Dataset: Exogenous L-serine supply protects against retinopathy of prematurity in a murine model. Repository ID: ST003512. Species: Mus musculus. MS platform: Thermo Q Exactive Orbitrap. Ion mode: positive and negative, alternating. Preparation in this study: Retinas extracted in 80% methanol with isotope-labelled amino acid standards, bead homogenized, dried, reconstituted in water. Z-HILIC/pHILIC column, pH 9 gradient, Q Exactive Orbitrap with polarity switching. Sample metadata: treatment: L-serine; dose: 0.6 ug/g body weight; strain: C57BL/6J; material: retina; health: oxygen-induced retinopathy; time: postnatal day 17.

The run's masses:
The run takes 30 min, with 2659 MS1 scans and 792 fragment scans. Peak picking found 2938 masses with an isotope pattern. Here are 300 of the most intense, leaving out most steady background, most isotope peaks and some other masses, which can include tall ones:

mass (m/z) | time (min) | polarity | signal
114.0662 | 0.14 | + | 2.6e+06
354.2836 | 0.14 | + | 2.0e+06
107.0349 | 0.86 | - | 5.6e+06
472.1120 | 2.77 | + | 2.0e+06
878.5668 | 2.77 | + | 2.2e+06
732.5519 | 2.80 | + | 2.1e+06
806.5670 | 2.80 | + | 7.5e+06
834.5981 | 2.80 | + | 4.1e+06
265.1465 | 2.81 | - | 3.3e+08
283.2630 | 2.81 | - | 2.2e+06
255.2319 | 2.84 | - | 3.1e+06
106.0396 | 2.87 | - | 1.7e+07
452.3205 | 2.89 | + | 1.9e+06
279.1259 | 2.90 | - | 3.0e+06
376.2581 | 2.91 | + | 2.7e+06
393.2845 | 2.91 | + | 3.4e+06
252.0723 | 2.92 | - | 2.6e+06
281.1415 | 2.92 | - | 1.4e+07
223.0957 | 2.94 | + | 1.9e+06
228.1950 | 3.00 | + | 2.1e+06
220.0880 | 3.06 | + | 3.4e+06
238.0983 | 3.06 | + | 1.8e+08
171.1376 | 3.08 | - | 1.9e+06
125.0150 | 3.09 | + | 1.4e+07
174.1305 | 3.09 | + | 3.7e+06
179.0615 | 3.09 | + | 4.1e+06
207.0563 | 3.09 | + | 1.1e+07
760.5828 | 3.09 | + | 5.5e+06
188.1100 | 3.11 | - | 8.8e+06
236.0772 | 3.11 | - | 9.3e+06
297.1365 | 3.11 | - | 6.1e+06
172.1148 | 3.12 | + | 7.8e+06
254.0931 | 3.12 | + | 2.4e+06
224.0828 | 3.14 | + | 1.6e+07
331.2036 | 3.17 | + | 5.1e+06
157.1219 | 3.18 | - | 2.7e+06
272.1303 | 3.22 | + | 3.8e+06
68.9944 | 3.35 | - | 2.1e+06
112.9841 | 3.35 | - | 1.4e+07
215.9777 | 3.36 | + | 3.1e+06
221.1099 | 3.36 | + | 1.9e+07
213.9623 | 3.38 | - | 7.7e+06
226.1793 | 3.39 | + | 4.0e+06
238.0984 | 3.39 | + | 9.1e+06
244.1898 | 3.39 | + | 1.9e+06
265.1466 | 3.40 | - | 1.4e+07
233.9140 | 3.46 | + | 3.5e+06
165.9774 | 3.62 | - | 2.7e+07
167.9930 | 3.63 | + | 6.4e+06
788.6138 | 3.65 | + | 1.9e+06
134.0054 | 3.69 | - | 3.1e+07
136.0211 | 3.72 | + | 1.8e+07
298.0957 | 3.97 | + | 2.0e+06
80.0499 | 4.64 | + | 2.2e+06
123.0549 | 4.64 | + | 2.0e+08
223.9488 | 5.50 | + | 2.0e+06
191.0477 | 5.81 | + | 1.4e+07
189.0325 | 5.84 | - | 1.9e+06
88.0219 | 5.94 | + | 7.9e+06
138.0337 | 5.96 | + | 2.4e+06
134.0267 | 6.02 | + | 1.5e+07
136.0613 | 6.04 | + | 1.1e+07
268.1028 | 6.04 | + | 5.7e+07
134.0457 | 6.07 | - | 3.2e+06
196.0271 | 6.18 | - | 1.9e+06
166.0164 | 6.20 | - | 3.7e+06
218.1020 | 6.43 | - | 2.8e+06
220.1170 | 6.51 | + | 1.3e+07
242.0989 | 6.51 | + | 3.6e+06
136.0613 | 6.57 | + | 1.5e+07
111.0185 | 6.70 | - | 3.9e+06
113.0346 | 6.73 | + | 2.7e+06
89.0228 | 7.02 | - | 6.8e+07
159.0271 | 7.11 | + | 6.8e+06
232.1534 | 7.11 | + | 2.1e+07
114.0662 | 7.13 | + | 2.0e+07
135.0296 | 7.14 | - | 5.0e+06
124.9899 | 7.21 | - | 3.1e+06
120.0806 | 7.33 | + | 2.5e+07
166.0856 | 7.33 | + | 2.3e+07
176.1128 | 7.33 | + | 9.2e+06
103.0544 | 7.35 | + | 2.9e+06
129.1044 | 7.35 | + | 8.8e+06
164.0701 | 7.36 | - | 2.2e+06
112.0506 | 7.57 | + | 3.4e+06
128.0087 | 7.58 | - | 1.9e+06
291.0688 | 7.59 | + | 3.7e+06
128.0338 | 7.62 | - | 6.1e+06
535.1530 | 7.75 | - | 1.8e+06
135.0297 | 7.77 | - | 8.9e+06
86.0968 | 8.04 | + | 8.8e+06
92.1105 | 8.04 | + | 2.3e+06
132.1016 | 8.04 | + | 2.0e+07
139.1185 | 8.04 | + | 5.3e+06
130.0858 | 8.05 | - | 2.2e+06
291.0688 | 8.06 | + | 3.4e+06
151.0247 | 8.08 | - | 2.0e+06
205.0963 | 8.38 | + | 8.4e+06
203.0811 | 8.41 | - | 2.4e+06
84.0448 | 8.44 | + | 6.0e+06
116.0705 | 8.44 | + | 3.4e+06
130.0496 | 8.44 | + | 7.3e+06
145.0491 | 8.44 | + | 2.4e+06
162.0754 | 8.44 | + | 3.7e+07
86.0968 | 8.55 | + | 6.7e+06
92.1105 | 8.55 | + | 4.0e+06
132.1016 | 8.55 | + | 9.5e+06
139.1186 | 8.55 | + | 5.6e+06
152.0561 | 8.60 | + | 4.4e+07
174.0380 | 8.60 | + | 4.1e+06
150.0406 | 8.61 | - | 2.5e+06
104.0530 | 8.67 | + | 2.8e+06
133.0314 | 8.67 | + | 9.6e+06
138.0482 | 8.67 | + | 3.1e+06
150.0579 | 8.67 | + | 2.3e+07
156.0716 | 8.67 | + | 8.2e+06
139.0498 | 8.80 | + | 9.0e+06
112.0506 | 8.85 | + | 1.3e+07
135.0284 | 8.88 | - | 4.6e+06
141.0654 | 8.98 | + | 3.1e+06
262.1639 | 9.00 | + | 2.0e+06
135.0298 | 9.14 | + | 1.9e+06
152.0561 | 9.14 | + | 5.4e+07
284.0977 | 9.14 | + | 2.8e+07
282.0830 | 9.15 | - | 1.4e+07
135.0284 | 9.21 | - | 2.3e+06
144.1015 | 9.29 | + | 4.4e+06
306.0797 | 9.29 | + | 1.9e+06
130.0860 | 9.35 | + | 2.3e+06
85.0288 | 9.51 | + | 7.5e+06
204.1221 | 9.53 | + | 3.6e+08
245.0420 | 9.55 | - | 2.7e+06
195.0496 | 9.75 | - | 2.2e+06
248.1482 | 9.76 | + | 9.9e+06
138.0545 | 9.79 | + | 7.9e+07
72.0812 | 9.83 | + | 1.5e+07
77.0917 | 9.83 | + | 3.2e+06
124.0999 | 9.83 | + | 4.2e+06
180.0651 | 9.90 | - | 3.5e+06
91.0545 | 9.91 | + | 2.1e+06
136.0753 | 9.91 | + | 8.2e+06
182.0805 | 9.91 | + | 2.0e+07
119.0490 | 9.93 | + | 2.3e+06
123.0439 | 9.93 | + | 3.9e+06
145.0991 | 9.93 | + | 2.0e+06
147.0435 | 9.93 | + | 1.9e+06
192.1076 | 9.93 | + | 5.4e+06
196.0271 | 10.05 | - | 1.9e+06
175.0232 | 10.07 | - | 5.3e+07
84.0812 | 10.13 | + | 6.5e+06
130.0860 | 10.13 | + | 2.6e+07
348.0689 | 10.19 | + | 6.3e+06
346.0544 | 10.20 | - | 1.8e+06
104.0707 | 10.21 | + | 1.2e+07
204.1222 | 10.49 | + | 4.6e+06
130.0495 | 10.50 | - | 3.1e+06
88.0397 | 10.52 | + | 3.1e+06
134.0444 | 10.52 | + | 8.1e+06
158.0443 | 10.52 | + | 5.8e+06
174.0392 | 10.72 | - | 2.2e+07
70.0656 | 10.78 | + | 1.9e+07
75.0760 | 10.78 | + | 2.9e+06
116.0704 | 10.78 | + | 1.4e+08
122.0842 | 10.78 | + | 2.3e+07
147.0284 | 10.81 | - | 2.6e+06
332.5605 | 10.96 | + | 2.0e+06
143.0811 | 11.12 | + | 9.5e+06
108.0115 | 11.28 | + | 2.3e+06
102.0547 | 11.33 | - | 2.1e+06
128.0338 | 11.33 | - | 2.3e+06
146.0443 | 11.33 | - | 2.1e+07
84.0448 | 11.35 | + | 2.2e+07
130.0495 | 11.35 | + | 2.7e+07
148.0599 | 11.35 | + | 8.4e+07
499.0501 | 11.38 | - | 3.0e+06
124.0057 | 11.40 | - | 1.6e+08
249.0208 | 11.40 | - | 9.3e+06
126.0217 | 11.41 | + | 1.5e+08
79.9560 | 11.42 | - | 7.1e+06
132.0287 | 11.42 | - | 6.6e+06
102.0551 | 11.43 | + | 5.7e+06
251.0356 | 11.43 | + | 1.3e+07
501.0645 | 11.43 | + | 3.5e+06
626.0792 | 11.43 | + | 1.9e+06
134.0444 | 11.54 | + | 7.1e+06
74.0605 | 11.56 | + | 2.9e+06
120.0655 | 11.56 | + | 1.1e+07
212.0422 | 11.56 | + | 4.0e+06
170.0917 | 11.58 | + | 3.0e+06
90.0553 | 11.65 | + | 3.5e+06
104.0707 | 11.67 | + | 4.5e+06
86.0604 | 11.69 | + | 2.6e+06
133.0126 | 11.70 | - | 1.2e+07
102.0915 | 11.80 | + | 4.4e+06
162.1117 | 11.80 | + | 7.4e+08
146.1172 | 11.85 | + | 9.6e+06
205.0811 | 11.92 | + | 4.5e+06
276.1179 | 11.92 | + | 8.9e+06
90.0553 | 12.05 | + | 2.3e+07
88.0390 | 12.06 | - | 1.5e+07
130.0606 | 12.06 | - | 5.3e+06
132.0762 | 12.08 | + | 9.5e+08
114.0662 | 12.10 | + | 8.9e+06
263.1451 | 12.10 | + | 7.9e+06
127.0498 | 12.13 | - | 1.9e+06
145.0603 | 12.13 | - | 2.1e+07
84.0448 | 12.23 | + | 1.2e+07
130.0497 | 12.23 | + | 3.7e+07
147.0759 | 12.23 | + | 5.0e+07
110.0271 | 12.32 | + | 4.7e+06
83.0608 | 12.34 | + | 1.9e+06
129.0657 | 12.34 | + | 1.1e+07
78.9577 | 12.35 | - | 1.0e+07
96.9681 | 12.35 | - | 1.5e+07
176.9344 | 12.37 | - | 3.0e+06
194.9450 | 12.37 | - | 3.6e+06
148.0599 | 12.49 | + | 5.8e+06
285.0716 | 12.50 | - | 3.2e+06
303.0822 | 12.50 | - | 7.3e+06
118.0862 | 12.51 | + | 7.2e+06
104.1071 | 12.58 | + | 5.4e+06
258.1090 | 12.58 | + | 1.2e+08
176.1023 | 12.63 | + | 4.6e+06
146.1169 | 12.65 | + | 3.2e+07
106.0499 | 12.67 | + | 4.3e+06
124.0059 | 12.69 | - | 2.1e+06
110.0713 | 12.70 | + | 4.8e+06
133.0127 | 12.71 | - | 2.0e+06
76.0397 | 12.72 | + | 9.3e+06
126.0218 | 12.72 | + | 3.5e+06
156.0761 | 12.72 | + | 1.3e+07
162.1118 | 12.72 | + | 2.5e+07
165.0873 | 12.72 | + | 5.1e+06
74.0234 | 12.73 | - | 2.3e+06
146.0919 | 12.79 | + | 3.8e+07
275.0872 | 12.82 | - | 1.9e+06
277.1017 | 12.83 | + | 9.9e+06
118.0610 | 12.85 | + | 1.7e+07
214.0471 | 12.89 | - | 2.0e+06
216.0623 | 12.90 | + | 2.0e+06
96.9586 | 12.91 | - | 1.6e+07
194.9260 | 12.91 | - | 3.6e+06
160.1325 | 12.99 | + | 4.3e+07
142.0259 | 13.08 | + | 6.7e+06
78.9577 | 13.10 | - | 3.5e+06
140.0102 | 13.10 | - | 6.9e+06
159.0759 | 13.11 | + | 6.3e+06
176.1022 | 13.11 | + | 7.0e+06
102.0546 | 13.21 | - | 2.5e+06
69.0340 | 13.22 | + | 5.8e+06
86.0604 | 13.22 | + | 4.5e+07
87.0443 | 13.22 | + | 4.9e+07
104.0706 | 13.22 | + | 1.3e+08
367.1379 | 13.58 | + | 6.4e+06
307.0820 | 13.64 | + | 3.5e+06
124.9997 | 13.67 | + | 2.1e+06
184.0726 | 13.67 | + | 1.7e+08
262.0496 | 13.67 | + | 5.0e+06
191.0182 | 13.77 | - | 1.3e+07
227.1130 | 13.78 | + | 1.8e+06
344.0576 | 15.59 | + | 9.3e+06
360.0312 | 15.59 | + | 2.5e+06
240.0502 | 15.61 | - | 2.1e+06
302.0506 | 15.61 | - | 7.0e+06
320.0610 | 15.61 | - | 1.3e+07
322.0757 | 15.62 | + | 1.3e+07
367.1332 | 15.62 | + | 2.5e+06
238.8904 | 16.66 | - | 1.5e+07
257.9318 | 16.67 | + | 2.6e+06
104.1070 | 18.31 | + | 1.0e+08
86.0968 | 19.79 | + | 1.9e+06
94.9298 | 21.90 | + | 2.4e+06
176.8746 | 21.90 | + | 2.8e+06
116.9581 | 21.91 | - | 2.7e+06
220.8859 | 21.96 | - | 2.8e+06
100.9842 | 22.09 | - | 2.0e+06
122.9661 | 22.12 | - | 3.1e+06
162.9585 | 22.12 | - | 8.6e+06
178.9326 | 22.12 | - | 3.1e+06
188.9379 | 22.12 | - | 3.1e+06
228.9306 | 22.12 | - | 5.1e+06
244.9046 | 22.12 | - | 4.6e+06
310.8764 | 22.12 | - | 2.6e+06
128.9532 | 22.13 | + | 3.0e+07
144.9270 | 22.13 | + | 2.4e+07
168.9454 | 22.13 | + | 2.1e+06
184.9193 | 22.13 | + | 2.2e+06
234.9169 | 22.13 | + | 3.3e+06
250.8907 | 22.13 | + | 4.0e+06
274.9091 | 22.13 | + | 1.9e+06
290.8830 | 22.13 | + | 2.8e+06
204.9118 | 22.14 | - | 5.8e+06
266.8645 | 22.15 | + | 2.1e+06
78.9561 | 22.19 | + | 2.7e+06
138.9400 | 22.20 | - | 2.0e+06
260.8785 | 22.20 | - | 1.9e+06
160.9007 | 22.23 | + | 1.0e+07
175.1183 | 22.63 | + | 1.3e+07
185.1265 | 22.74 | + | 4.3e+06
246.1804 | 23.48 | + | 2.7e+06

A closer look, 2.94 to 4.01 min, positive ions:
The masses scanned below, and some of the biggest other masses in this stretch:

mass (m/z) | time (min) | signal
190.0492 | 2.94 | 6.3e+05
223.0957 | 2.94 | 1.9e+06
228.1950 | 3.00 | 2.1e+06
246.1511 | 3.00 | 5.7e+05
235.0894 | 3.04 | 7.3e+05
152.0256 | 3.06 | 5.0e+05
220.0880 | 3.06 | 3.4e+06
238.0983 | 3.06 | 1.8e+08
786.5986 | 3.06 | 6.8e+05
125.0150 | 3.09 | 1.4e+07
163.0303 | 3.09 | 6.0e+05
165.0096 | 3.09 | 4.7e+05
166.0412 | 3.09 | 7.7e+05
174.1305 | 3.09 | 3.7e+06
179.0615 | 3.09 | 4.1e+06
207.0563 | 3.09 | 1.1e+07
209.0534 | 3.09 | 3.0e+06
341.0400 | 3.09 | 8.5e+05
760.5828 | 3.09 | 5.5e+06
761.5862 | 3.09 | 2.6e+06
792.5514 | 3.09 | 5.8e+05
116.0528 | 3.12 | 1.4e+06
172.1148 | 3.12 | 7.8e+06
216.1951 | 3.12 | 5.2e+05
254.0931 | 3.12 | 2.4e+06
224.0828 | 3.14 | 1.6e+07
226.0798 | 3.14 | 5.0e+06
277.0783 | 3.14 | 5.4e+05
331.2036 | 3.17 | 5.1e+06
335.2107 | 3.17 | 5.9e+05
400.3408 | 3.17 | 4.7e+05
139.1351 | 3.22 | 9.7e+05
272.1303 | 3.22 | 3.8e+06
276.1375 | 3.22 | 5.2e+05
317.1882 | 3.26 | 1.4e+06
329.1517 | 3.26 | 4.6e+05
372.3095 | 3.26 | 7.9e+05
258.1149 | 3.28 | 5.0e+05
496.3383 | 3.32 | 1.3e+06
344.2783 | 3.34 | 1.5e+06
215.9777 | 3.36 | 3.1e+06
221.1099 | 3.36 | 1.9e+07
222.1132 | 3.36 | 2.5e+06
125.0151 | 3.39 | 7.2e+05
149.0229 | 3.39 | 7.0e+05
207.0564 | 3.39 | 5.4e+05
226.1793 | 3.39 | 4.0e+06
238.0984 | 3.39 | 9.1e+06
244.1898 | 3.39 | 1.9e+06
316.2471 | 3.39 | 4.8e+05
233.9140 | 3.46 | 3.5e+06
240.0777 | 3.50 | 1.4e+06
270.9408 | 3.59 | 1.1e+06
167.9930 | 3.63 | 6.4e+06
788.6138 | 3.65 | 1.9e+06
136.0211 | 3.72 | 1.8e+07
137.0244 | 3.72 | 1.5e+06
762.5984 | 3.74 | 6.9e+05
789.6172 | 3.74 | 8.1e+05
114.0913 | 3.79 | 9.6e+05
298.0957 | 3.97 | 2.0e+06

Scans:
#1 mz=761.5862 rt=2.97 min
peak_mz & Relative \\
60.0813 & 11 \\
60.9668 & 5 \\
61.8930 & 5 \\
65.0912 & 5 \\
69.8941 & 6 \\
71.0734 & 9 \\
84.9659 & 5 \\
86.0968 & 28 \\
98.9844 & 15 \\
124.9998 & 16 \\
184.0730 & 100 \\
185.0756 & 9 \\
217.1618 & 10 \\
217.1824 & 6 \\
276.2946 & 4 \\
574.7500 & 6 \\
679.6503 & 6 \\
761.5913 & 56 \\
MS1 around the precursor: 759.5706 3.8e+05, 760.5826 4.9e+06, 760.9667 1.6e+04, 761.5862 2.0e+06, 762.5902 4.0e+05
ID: Ion C42H83NO8P+, likely [M+H]+ of C42H82NO8P; structure open. The selected precursor is its M+1 isotope peak.

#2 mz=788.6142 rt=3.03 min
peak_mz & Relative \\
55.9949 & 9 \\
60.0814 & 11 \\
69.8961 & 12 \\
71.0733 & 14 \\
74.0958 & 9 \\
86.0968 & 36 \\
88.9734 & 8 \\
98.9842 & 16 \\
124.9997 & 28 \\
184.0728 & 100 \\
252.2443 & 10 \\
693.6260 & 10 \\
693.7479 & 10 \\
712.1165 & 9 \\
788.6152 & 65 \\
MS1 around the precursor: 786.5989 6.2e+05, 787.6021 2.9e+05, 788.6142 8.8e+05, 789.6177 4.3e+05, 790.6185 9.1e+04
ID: [M+H]+ of PC 36:1, C44H86NO8P (rule-based lipid annotation). Sum composition; the individual chains are not resolved.
Assigned peaks:
- 60.0814 = C3H10N+
- 74.0958 = C4H12N+
- 86.0968 = C5H12N+
- 98.9842 = H4O4P+
- 124.9997 = C2H6O4P+
- 184.0728 = C5H15NO4P+
- 788.6152 = precursor

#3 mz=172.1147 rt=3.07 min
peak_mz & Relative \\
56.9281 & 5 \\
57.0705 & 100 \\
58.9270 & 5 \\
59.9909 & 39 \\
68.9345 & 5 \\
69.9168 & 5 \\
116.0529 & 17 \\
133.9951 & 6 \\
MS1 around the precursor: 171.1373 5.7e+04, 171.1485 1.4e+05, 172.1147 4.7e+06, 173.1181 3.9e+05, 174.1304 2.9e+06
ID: Ion C9H18NS+, likely [M+H]+ of C9H17NS; structure open.
Assigned peaks:
- 57.0705 = C4H9+
- 59.9909 = CH2NS+
- 116.0529 = C5H10NS+ (C4H8 lost)
Structure candidates for C9H17NS [M+H]+, most likely first:
- 0.12 CC1=NC(CC(C)C)SC1C
- 0.88 not listed

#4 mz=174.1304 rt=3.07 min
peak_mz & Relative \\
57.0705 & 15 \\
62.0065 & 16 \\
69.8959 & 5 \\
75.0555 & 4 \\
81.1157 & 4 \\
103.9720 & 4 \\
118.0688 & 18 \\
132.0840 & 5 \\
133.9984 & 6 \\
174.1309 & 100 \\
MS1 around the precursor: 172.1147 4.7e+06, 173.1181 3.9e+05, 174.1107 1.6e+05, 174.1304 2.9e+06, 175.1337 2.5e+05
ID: Ion C9H20NS+, likely [M+H]+ of C9H19NS; structure open.
Assigned peaks:
- 57.0705 = C4H9+
- 62.0065 = CH4NS+
- 118.0688 = C5H12NS+ (C4H8 lost)
- 132.0840 = C6H14NS+ (C3H6 lost)
- 174.1309 = precursor
Structure candidates for C9H19NS [M+H]+, most likely first:
- 0.18 N,N-dibutylmethanethioamide, CCCCN(C=S)CCCC
- 0.04 N,N-bis(2-methylpropyl)methanethioamide, CC(C)CN(C=S)CC(C)C
- 0.78 not listed

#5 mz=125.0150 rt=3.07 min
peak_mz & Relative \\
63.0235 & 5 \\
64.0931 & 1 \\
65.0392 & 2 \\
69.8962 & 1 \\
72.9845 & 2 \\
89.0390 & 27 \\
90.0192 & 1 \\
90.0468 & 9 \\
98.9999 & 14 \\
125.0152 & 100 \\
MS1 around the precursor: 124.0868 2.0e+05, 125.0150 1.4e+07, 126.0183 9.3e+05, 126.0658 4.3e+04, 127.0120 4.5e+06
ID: The ion is C7H6Cl+.
Assigned peaks:
- 63.0235 = C5H3+ (C2H3Cl lost)
- 65.0392 = C5H5+ (C2HCl lost)
- 72.9845 = C3H2Cl+ (C4H4 lost)
- 89.0390 = C7H5+ (HCl lost)
- 90.0468 = C7H6+•
- 98.9999 = C5H4Cl+ (C2H2 lost)
- 125.0152 = precursor

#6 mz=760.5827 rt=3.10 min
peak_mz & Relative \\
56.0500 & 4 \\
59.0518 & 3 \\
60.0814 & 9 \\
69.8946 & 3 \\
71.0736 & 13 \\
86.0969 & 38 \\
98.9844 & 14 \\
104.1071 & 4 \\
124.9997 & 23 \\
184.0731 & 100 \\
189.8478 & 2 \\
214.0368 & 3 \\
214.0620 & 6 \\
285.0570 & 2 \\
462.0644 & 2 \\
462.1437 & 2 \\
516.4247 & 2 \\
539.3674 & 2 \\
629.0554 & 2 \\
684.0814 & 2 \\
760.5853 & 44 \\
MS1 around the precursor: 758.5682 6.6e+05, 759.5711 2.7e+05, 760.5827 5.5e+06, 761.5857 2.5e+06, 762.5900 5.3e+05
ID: PC 34:1, C42H82NO8P, [M+H]+; phosphatidylcholine by its class-specific fragments. Only the total of carbons and double bonds is known.
Assigned peaks:
- 56.0500 = C3H6N+
- 60.0814 = C3H10N+
- 86.0969 = C5H12N+
- 98.9844 = H4O4P+
- 124.9997 = C2H6O4P+
- 184.0731 = C5H15NO4P+
- 760.5853 = precursor

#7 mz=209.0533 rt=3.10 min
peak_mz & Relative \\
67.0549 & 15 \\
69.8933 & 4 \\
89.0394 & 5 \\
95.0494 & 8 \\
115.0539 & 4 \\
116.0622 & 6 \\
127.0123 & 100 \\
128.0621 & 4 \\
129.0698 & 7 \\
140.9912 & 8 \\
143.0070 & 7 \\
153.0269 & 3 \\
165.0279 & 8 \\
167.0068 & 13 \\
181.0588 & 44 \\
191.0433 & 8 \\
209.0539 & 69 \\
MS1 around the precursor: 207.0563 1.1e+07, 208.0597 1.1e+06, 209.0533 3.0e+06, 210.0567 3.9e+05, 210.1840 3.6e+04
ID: The ion is C12H12ClO+. The selected precursor is its M+2 isotope peak.

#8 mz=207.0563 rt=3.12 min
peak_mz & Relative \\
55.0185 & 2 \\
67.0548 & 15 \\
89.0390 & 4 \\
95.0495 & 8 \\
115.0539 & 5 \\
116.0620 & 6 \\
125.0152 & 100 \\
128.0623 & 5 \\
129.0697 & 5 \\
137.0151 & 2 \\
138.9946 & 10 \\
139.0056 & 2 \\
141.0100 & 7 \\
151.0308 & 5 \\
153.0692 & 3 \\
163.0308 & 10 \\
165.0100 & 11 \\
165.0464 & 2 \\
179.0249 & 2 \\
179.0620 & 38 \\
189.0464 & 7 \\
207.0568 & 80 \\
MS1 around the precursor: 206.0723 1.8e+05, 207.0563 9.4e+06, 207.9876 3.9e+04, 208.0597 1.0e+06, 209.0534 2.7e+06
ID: The ion is C12H12ClO+. Possibly formed in the source.
Assigned peaks:
- 67.0548 = C5H7+
- 95.0495 = C6H7O+
- 115.0539 = C9H7+ (C3H5ClO lost)
- 125.0152 = C7H6Cl+ (C5H6O lost)
- 129.0697 = C10H9+ (C2H3ClO lost)
- 138.9946 = C7H4ClO+ (C5H8 lost)
- 141.0100 = C7H6ClO+ (C5H6 lost)
- 151.0308 = C9H8Cl+ (C3H4O lost)
- 163.0308 = C10H8Cl+ (C2H4O lost)
- 165.0100 = C9H6ClO+ (C3H6 lost)
- 179.0620 = C11H12Cl+ (CO lost)
- 189.0464 = C12H10Cl+ (H2O lost)
- 207.0568 = precursor

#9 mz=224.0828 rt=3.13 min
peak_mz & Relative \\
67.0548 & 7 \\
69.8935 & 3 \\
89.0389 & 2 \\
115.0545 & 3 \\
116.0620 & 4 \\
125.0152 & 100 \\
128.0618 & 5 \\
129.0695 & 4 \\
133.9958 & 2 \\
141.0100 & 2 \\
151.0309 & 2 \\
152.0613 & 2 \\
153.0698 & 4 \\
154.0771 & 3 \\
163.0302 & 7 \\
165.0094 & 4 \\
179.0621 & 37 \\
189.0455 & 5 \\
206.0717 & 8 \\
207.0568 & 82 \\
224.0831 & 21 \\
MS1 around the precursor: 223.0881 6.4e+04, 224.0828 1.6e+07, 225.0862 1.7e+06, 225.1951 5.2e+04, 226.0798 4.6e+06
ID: The ion is C12H15ClNO+.
Assigned peaks:
- 67.0548 = C5H7+
- 125.0152 = C7H6Cl+ (C5H9NO lost)
- 163.0302 = C10H8Cl+ (C2H7NO lost)
- 179.0621 = C11H12Cl+ (CH3NO lost)
- 207.0568 = C12H12ClO+ (NH3 lost)
- 224.0831 = precursor

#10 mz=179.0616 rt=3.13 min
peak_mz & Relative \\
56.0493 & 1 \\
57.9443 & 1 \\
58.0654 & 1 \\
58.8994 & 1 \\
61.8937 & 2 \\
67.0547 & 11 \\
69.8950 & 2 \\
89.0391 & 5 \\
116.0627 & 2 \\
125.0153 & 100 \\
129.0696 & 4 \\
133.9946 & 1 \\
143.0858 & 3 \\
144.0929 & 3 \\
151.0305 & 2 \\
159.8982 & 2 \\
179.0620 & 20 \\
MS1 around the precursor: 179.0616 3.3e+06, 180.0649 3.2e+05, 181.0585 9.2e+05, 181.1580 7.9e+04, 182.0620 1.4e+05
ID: Appears at about the same time as scan 8, which has this ion among its fragments, so it may be a piece broken off in the ion source. Without that clue: The ion is C11H12Cl+.
Assigned peaks:
- 67.0547 = C5H7+
- 89.0391 = C7H5+ (C4H7Cl lost)
- 125.0153 = C7H6Cl+ (C4H6 lost)
- 179.0620 = precursor

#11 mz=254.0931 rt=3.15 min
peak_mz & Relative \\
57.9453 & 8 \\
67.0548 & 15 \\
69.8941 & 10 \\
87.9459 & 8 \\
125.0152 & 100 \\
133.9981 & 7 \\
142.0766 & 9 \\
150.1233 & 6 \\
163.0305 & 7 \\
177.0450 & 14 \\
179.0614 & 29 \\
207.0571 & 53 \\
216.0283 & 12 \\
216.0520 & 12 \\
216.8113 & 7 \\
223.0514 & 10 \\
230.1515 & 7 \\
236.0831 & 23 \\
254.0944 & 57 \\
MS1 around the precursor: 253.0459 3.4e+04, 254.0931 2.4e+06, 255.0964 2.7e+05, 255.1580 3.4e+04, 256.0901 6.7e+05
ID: Ion C13H17ClNO2+, likely [M+H]+ of C13H16ClNO2; structure open. This scan alone may not settle the call.
Assigned peaks:
- 67.0548 = C5H7+
- 125.0152 = C7H6Cl+
- 163.0305 = C10H8Cl+ (C3H9NO2 lost)
- 179.0614 = C11H12Cl+ (C2H5NO2 lost)
- 207.0571 = C12H12ClO+ (CH5NO lost)
- 223.0514 = C12H12ClO2+ (CH5N lost)
- 236.0831 = C13H15ClNO+ (H2O lost)
- 254.0944 = precursor
Structure candidates for C13H16ClNO2 [M+H]+, most likely first:
- 0.31 Cyclohexanone, 2-(2-chlorophenyl)-6-hydroxy-2-(methylamino), CNC1(c2ccccc2Cl)CCCC(O)C1=O
- 0.06 2-(2-chlorophenyl)-2-[hydroxy(methyl)amino]cyclohexan-1-one, CN(O)C1(c2ccccc2Cl)CCCCC1=O
- 0.06 CNC1(c2ccccc2Cl)CCC(O)CC1=O
- 0.05 4-Hydroxyketamine, CNC1(c2ccccc2Cl)CC(O)CCC1=O
- 0.52 not listed

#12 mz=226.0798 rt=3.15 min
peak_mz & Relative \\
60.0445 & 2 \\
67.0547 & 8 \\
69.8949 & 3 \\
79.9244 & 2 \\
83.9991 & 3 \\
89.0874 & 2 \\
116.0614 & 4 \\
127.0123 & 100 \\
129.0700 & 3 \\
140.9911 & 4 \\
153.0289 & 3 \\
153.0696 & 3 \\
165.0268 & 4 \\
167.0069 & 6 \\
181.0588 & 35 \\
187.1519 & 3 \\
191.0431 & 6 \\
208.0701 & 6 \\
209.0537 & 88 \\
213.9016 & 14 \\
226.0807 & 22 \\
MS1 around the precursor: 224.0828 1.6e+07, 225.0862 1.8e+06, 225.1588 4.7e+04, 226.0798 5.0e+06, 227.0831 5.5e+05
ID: The ion is C12H15ClNO+. The selected precursor is its M+2 isotope peak.

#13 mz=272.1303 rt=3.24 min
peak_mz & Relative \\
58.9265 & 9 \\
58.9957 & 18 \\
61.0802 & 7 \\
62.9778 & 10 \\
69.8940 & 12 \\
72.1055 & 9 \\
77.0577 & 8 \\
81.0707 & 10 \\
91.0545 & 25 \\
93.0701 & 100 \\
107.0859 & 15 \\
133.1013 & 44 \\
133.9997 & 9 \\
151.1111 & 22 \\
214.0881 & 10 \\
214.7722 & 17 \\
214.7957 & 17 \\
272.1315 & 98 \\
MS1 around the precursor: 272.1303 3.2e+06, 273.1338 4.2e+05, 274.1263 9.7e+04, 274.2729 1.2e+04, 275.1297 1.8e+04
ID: Tentative composition C13H22NO3S+.
Assigned peaks:
- 58.9957 = C2H3S+
- 81.0707 = C6H9+
- 91.0545 = C7H7+
- 93.0701 = C7H9+
- 107.0859 = C8H11+
- 133.1013 = C10H13+
- 151.1111 = C10H15O+
- 272.1315 = precursor
Structure candidates for C13H21NO3S [M+H]+, most likely first:
- 0.10 C=C(C)C1CC(=O)C(C)C(SCC(N)C(=O)O)C1
- 0.05 C=CCNS(=O)(=O)CC12CCC(CC1=O)C2(C)C
- 0.85 not listed

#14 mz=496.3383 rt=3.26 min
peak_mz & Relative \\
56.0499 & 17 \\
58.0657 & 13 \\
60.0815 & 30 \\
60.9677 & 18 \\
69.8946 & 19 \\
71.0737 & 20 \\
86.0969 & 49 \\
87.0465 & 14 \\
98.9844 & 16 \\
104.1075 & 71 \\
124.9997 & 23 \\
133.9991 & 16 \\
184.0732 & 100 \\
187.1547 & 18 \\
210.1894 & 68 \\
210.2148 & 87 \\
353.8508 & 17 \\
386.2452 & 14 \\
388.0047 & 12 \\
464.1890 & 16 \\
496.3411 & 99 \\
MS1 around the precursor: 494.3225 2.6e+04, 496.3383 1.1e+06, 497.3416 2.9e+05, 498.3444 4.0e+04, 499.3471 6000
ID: [M+H]+ of LPC 16:0, C24H50NO7P (rule-based lipid annotation).
Assigned peaks:
- 56.0499 = C3H6N+
- 58.0657 = C3H8N+
- 60.0815 = C3H10N+
- 86.0969 = C5H12N+
- 98.9844 = H4O4P+
- 104.1075 = C5H14NO+
- 124.9997 = C2H6O4P+
- 184.0732 = C5H15NO4P+
- 496.3411 = precursor

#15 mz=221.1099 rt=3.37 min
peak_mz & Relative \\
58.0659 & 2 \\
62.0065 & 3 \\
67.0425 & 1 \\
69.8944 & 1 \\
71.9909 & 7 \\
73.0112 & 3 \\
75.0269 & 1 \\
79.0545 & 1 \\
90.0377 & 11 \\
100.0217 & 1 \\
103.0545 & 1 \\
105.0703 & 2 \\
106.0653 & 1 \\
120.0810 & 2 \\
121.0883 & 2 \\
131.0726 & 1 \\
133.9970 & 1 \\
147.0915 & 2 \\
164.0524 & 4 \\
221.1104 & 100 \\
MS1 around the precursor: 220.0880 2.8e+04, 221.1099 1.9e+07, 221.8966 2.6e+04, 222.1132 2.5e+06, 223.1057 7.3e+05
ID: Xylazine, Cc1cccc(C)c1NC1=NCCCS1; C12H16N2S, [M+H]+. No standard was run. Class: Benzene and substituted derivatives.
Assigned peaks:
- 58.0659 = C3H8N+
- 62.0065 = CH4NS+
- 71.9909 = C2H2NS+
- 73.0112 = C3H5S+
- 75.0269 = C3H7S+
- 79.0545 = C6H7+
- 90.0377 = C3H8NS+
- 100.0217 = C4H6NS+ from *C1=NCCCS1
- 103.0545 = C8H7+
- 105.0703 = C8H9+ from *c1c(C)cccc1C
- 106.0653 = C7H8N+
- 120.0810 = C8H10N+ from *Nc1c(C)cccc1C
- 121.0883 = C8H11N+•
- 147.0915 = C9H11N2+ (C3H6S lost)
- 164.0524 = C9H10NS+ (C3H7N lost)
- 221.1104 = precursor
Structure candidates for C12H16N2S [M+H]+, most likely first:
- 0.99 Xylazine, Cc1cccc(C)c1NC1=NCCCS1
- 0.01 not listed

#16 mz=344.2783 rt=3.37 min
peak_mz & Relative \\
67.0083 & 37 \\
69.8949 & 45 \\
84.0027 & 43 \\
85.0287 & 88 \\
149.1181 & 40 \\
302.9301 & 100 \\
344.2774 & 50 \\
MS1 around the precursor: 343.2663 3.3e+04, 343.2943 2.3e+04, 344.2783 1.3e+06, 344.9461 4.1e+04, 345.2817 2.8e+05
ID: Tentative composition C19H38NO4+. Some main peaks are unassigned, so the spectrum may be mixed.

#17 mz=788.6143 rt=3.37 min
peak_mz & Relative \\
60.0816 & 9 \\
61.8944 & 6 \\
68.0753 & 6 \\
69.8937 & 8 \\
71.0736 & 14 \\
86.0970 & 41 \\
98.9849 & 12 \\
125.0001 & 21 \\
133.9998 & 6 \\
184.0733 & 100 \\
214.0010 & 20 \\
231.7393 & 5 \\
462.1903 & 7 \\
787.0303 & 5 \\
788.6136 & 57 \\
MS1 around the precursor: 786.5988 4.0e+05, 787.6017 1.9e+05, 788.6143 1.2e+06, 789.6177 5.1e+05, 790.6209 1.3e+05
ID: [M+H]+ of PC 36:1, C44H86NO8P (rule-based lipid annotation).
Assigned peaks:
- 60.0816 = C3H10N+
- 86.0970 = C5H12N+
- 98.9849 = H4O4P+
- 125.0001 = C2H6O4P+
- 133.9998 = C3H5NO3P+
- 184.0733 = C5H15NO4P+
- 788.6136 = precursor

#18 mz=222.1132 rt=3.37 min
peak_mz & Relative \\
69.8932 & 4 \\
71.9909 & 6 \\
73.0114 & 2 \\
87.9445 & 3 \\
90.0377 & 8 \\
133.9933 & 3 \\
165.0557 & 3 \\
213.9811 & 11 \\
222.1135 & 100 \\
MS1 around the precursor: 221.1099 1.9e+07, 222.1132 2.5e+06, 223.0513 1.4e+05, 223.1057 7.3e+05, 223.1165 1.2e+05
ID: The ion is C12H17N2S+. The selected precursor is its M+1 isotope peak.

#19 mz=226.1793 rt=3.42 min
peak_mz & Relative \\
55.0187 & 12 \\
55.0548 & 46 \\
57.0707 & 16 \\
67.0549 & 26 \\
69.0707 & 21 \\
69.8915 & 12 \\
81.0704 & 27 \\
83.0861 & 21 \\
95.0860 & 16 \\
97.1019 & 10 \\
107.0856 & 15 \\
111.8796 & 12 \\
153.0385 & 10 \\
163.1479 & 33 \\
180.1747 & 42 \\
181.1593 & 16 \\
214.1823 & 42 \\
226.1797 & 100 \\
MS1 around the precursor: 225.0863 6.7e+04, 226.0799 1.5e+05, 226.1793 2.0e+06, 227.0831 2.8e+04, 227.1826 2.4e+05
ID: The ion is C13H24NO2+.
Assigned peaks:
- 55.0187 = C3H3O+
- 55.0548 = C4H7+
- 57.0707 = C4H9+
- 67.0549 = C5H7+
- 69.0707 = C5H9+
- 81.0704 = C6H9+
- 83.0861 = C6H11+
- 95.0860 = C7H11+
- 97.1019 = C7H13+
- 107.0856 = C8H11+
- 163.1479 = C12H19+ (CH5NO2 lost)
- 180.1747 = C12H22N+ (CH2O2 lost)
- 181.1593 = C12H21O+ (CH3NO lost)
- 226.1797 = precursor

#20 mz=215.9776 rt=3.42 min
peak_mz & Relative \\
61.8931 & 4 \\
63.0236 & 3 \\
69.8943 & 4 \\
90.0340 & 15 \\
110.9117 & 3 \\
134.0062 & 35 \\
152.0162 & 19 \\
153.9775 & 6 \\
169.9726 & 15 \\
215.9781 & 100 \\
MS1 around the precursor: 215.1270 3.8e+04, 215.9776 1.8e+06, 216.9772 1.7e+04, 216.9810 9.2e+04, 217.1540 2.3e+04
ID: Ion C7H6NO3S2+, likely [M+H]+ of C7H5NO3S2; structure open.
Assigned peaks:
- 63.0236 = C5H3+
- 90.0340 = C6H4N+
- 134.0062 = C7H4NS+ (H2O3S lost)
- 152.0162 = C7H6NOS+ (O2S lost)
- 153.9775 = C6H4NS2+ (CH2O3 lost)
- 169.9726 = C6H4NOS2+ (CH2O2 lost)
- 215.9781 = precursor
Structure candidates for C7H5NO3S2 [M+H]+, most likely first:
- 0.50 2-Benzothiazolesulfonic acid, O=S(=O)(O)c1nc2ccccc2s1
- 0.50 not listed

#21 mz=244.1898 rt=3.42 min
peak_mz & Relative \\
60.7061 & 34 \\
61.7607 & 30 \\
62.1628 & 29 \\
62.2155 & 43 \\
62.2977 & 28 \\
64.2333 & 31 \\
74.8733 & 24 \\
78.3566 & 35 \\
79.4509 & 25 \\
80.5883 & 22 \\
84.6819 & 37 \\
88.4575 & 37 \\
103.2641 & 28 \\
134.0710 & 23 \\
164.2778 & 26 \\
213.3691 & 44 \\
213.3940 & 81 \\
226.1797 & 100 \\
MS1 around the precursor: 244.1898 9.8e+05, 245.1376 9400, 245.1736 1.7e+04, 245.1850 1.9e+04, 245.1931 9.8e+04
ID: The ion is C13H26NO3+. Some main peaks are unassigned, so the spectrum may be mixed.

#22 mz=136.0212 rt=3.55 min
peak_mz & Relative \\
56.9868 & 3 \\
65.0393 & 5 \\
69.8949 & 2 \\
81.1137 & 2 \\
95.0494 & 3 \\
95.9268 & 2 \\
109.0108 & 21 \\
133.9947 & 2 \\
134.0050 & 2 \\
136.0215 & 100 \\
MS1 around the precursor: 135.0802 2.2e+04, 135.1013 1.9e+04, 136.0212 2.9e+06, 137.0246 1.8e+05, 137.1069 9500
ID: The ion is C7H6NS+. This scan alone may not settle the call.
Assigned peaks:
- 65.0393 = C5H5+ (C2HNS lost)
- 109.0108 = C6H5S+ (HCN lost)
- 136.0215 = precursor

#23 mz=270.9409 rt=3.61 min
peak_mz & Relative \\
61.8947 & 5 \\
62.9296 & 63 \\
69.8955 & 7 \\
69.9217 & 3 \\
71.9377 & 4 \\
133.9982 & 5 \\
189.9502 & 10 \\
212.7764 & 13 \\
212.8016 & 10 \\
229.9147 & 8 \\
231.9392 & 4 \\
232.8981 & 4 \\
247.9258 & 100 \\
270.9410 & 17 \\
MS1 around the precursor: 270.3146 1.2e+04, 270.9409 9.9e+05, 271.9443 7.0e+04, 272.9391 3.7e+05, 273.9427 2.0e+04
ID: Reads as inorganic or metal-containing ion.

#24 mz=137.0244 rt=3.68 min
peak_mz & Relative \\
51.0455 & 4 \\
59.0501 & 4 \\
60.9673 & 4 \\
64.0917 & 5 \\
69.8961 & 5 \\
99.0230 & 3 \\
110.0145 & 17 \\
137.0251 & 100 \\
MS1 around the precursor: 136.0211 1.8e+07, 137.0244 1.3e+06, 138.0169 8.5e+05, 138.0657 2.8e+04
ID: Tentative composition C7H6NS+. The selected precursor is its M+1 isotope peak.

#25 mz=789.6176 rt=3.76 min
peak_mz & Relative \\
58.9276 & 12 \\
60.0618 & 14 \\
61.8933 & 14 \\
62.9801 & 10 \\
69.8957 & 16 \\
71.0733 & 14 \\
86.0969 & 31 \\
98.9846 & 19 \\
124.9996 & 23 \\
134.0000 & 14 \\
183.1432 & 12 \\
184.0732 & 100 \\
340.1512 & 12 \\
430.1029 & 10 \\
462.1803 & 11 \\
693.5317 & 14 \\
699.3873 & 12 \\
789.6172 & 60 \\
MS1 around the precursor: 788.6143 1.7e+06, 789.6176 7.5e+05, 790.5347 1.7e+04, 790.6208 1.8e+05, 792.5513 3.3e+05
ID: Probably PC 36:1, C44H86NO8P, as [M+H]+. The selected precursor is its M+1 isotope peak.

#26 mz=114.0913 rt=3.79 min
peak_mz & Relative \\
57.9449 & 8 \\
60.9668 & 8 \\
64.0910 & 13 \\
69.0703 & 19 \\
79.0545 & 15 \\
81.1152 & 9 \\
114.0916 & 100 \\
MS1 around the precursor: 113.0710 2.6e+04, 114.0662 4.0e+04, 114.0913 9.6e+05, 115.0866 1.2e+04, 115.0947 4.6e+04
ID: The ion is C6H12NO+. This scan alone may not settle the call.

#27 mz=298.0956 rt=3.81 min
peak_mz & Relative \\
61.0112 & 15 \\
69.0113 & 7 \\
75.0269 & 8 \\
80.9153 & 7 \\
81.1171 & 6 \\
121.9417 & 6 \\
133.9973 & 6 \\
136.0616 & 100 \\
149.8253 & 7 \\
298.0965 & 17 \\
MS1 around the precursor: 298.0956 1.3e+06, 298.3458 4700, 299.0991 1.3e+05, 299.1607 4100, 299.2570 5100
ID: 5'-methylthioadenosine, CSCC1OC(n2cnc3c(N)ncnc32)C(O)C1O; C11H15N5O3S, [M+H]+. No standard was run. Class: 5'-deoxyribonucleosides.
Assigned peaks:
- 61.0112 = C2H5S+
- 75.0269 = C3H7S+
- 136.0616 = C5H6N5+ protonated adenine
- 298.0965 = precursor
Structure candidates for C11H15N5O3S [M+H]+, most likely first:
- 0.92 5'-methylthioadenosine, CSCC1OC(n2cnc3c(N)ncnc32)C(O)C1O
- 0.08 not listed

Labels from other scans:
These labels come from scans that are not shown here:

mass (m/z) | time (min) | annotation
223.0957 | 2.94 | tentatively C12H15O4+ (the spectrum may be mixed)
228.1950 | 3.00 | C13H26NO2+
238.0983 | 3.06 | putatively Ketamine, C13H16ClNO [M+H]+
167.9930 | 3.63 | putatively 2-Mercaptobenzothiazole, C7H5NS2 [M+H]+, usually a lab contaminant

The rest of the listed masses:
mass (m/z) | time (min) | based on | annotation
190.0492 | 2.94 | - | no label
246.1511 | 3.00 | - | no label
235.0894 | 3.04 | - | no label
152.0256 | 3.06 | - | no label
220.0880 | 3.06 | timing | probably [M+H-H2O]+ of the molecule that gives 238.0983 (putatively Ketamine)
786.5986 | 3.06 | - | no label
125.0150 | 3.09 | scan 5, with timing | C7H6Cl+, probably an in-source fragment of the molecule that gives 207.0563 (C12H12ClO+)
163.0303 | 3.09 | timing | probably an in-source fragment of the molecule that gives 207.0563 (C12H12ClO+)
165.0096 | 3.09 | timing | probably an in-source fragment of the molecule that gives 207.0563 (C12H12ClO+)
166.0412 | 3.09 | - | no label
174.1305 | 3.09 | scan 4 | probably C9H19NS [M+H]+
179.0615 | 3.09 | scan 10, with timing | C11H12Cl+, probably an in-source fragment of the molecule that gives 254.0931 (C13H16ClNO2)
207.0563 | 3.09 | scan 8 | C12H12ClO+
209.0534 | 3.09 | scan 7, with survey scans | probably an isotope peak of 207.0563
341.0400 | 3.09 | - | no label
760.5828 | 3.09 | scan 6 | PC 34:1, C42H82NO8P [M+H]+
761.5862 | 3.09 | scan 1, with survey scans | probably an isotope peak of 760.5828
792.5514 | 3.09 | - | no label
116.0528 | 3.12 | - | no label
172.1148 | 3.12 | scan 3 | probably C9H17NS [M+H]+
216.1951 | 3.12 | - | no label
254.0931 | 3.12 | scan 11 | probably C13H16ClNO2 [M+H]+
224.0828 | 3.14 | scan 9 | C12H15ClNO+
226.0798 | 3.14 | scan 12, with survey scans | probably an isotope peak of 224.0828
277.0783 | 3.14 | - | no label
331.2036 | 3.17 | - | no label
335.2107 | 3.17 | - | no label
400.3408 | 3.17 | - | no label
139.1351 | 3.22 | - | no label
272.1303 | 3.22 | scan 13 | tentatively C13H22NO3S+
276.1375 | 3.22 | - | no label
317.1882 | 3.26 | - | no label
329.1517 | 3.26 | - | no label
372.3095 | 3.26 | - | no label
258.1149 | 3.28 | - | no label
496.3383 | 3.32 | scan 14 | LPC 16:0, C24H50NO7P [M+H]+
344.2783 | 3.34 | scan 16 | tentatively C19H38NO4+ (the spectrum may be mixed)
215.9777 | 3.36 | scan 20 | probably C7H5NO3S2 [M+H]+
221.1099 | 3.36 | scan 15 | Xylazine, C12H16N2S [M+H]+
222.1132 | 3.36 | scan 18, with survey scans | probably an isotope peak of 221.1099
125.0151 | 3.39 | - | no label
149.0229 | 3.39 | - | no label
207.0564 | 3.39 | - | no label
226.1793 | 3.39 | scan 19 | C13H24NO2+
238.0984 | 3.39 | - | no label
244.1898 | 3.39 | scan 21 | probably C13H26NO3+ (the spectrum may be mixed)
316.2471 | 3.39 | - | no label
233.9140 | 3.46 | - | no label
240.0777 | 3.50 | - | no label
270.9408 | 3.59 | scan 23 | probably an inorganic or metal-containing ion
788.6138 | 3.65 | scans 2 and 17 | PC 36:1, C44H86NO8P [M+H]+
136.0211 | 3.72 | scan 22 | probably C7H6NS+
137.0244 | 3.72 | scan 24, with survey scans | probably an isotope peak of 136.0211
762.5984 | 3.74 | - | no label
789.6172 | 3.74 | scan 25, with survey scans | probably an isotope peak of 788.6138
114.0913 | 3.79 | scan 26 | probably C6H12NO+
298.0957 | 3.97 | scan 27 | 5'-methylthioadenosine, C11H15N5O3S [M+H]+

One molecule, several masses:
- At 3.06 min, 2 masses probably come from one molecule, putatively Ketamine (C13H16ClNO): 238.0983 [M+H]+ and 220.0880 [M+H-H2O]+.
- At 3.12 min, 2 masses probably come from one molecule, C13H16ClNO2: 254.0931 [M+H]+ and 179.0615 fragment.